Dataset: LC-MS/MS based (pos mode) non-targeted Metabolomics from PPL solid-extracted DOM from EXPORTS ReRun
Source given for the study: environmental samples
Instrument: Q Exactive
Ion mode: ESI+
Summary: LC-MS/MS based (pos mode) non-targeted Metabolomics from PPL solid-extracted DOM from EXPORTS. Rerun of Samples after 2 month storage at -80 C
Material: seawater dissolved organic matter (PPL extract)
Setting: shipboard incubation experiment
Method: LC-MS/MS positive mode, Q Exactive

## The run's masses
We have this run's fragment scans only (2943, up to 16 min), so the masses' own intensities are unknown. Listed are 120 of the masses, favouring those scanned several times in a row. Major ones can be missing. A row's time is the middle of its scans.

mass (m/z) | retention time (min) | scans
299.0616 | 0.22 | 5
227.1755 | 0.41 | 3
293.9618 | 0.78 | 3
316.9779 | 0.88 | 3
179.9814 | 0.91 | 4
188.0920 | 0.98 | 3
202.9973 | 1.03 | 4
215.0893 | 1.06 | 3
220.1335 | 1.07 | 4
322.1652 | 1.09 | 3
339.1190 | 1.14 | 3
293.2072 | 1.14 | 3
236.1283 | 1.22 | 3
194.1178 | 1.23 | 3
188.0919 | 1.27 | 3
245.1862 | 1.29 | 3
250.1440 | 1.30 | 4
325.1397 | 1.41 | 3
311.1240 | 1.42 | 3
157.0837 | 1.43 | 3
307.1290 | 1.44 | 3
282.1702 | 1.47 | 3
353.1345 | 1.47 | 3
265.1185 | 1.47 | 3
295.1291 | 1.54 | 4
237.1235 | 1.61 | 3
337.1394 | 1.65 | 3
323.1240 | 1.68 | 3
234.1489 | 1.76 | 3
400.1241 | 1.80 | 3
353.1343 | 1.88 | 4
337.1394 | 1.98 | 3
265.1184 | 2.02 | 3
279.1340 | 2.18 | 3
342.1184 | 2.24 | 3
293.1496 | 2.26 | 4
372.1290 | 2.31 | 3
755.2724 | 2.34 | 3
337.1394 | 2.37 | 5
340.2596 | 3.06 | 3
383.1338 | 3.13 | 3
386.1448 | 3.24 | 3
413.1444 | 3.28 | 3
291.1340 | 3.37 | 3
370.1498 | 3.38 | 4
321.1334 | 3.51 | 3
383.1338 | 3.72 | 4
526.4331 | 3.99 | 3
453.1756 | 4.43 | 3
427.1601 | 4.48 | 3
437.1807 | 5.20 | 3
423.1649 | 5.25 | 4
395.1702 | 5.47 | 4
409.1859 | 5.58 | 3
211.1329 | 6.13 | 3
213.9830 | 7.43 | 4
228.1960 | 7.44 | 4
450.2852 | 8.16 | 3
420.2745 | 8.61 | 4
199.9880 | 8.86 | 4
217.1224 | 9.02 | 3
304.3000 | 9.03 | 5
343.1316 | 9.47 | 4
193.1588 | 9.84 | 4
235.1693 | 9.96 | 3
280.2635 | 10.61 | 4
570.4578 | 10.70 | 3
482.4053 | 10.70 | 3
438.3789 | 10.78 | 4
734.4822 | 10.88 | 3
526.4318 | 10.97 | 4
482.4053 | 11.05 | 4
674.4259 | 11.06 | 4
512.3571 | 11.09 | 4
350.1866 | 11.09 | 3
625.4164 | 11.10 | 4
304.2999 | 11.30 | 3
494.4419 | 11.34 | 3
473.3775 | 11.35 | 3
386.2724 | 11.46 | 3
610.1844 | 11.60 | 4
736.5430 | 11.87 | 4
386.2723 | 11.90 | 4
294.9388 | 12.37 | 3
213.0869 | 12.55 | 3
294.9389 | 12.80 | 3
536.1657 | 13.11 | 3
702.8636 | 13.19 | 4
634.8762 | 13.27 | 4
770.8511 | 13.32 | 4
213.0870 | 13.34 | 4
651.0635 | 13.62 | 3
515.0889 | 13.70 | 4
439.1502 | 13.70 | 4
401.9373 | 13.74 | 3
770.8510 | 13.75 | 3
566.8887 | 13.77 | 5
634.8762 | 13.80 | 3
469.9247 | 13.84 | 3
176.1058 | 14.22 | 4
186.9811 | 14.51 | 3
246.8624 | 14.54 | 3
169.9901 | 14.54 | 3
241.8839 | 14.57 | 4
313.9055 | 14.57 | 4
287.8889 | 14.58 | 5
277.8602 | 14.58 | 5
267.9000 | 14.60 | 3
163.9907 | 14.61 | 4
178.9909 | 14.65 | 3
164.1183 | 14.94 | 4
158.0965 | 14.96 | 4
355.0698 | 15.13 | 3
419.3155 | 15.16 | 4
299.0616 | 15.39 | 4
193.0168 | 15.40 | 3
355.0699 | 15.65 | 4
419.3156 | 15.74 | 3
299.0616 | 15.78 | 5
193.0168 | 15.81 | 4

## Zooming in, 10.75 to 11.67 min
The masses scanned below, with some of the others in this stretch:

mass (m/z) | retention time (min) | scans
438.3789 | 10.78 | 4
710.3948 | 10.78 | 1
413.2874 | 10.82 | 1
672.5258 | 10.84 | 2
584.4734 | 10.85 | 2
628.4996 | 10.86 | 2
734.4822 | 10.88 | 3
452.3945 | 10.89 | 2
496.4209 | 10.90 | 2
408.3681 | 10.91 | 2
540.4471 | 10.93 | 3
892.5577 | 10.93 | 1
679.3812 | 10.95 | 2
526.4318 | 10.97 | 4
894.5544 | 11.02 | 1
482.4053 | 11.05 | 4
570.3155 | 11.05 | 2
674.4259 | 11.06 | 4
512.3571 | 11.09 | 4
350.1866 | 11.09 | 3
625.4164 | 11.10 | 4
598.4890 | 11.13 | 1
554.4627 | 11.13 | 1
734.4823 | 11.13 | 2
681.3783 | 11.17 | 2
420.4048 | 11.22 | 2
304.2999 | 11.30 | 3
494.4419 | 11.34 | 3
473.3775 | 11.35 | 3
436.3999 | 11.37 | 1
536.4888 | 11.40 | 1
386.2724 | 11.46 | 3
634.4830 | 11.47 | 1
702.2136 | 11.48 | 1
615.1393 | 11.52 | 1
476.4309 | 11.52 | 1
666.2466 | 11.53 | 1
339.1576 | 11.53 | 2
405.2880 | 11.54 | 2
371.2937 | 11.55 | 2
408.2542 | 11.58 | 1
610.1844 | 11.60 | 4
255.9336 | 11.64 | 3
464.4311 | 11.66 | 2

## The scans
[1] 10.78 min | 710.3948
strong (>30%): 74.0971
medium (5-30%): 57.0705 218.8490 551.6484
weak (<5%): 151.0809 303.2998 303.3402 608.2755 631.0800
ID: Ranked ion formulas (unconfirmed): C33H60NO15+, score 0.17. Small ions: 74.0971 C4H12N+, 57.0705 C4H9+.

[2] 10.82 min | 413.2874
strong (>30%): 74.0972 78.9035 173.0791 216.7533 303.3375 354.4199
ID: The ion is C21H42NaO6+. This ion alone may not settle the call.

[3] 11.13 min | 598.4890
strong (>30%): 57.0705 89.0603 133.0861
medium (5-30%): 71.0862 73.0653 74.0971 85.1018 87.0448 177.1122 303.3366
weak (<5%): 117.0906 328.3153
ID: [M+NH4]+ of C31H64O9; a weak lead is CCCCCCCCCCCCCCCOCCOCCOCCOCCOCCOCCOCCOCCO or something close to it. (p = 0.63).
Peak assignments:
87.0448 = C4H7O2+
85.1018 = C6H13+
73.0653 = C4H9O+
71.0862 = C5H11+
57.0705 = C4H9+

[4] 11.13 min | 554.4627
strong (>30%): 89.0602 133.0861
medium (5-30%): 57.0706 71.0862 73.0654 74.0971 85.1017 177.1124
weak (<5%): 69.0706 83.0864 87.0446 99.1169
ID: [M+NH4]+ of C29H60O8; a weak lead is CCCCCCCCCCCCCCCOCCOCCOCCOCCOCCOCCOCCO or something close to it. (p = 0.63).
Peak assignments:
85.1017 = C6H13+
73.0654 = C4H9O+
71.0862 = C5H11+
57.0706 = C4H9+

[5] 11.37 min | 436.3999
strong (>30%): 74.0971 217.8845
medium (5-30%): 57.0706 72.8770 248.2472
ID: The ion is C24H54NO5+. A better scan would help confirm this. (p = 0.97).
Peak assignments:
57.0706 = C4H9+

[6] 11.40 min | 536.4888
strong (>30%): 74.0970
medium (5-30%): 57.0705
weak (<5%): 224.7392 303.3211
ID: Small ions: 74.0970 C4H12N+, 57.0705 C4H9+.

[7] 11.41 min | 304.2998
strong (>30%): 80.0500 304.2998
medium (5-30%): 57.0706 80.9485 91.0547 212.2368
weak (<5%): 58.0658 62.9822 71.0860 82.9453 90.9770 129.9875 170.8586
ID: [M]+ of C21H38N; probably Benzododecinium, CCCCCCCCCCCC[N+](C)(C)Cc1ccccc1 or a near isomer. (p = 0.71).
Peak assignments:
304.2998 = precursor
91.0547 = C7H7+
80.0500 = C5H6N+
71.0860 = C5H11+
58.0658 = C3H8N+
57.0706 = C4H9+

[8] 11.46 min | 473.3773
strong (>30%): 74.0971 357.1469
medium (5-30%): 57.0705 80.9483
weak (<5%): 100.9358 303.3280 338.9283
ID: Small ions: 74.0971 C4H12N+, 57.0705 C4H9+.

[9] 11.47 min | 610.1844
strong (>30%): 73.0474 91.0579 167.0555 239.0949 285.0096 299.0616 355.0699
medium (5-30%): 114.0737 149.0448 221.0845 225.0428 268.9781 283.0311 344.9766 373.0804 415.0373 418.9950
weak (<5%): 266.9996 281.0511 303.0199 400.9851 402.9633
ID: Reads as siloxane background ion. (p = 0.95)

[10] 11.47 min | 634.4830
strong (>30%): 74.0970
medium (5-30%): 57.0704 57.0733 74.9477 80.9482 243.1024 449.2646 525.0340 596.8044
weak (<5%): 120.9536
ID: Ranked ion formulas (unconfirmed): C41H64NO4+, score 0.51. If C41H64NO4+: fragment formulas: 243.1024 C15H15O3+, 74.0970 C4H12N+, 57.0704 C4H9+.

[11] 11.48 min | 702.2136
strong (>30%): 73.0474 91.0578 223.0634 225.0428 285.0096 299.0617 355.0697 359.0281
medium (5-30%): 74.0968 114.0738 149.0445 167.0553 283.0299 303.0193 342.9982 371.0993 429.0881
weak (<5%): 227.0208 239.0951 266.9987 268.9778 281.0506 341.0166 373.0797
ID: Reads as siloxane background ion. (p = 0.95)

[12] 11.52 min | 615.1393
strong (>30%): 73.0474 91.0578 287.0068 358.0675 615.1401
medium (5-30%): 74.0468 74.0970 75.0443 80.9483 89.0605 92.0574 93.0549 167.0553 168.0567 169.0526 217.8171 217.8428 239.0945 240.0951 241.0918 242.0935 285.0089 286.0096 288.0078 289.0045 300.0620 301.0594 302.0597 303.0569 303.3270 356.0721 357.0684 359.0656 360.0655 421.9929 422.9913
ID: Small ions: 93.0549 C3H9O3+, 89.0605 C4H9O2+, 75.0443 C3H7O2+, 74.0970 C4H12N+.

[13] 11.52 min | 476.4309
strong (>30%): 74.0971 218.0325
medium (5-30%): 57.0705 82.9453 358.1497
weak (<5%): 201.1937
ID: Ion formula probably C27H58NO5+. A better scan would help confirm this. (p = 0.70).
Peak assignments:
57.0705 = C4H9+

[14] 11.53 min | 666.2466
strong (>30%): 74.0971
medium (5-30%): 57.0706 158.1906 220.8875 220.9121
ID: Small ions: 158.1906 C10H24N+, 74.0971 C4H12N+.

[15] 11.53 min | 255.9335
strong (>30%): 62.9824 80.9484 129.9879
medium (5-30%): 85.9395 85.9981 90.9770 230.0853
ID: Reads as inorganic or metal-containing ion. (p = 0.80)

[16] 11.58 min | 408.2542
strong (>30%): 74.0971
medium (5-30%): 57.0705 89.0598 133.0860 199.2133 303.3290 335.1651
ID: Ranked ion formulas (unconfirmed): C26H34NO3+, score 0.55. The first would be C26H33NO3 as [M+H]+. If C26H34NO3+: assigned product ions: 335.1651 C22H23O3+, 74.0971 C4H12N+, 57.0705 C4H9+.

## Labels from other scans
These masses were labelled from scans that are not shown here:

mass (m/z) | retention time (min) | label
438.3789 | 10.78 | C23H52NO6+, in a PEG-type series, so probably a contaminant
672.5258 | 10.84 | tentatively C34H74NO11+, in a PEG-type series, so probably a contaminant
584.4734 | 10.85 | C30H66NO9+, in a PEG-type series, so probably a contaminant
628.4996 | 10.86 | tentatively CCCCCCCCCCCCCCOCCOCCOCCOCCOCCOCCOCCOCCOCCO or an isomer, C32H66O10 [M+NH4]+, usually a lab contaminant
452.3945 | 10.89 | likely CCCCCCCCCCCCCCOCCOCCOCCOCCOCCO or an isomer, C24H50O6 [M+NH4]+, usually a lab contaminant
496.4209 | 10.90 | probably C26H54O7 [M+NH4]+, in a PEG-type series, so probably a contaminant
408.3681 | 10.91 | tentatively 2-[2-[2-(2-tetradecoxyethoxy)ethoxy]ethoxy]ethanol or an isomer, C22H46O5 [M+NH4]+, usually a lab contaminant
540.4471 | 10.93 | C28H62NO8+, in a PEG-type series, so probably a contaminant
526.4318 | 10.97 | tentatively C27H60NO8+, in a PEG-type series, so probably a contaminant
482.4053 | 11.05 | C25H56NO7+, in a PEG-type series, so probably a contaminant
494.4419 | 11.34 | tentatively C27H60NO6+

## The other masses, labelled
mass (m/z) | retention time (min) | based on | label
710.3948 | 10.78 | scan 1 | unassigned
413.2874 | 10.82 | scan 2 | probably C21H42NaO6+
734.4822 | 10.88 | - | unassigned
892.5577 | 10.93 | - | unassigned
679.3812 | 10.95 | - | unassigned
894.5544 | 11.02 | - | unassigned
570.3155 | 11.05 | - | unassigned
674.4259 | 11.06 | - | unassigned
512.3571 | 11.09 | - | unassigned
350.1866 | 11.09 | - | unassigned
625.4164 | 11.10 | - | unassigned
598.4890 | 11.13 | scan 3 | tentatively CCCCCCCCCCCCCCCOCCOCCOCCOCCOCCOCCOCCOCCO or an isomer, C31H64O9 [M+NH4]+, usually a lab contaminant
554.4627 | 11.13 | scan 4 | tentatively CCCCCCCCCCCCCCCOCCOCCOCCOCCOCCOCCOCCO or an isomer, C29H60O8 [M+NH4]+, usually a lab contaminant
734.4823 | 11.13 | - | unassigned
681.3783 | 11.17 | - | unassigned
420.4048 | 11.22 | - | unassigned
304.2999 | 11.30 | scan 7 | likely Benzododecinium or an isomer, C21H38N [M]+, usually a lab contaminant
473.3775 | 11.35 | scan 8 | unassigned
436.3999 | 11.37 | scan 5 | probably C24H54NO5+
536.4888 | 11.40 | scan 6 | unassigned
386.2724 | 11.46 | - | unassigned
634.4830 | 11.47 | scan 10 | unassigned
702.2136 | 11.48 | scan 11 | probably a siloxane background ion
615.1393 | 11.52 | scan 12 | unassigned
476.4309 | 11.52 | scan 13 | tentatively C27H58NO5+
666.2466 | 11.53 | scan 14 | unassigned
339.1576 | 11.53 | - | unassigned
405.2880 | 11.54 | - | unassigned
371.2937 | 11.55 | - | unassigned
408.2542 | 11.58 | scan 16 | unassigned
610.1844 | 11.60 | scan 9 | probably a siloxane background ion
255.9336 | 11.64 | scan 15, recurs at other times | probably an inorganic or metal-containing ion (perhaps background, or a peak's tail)
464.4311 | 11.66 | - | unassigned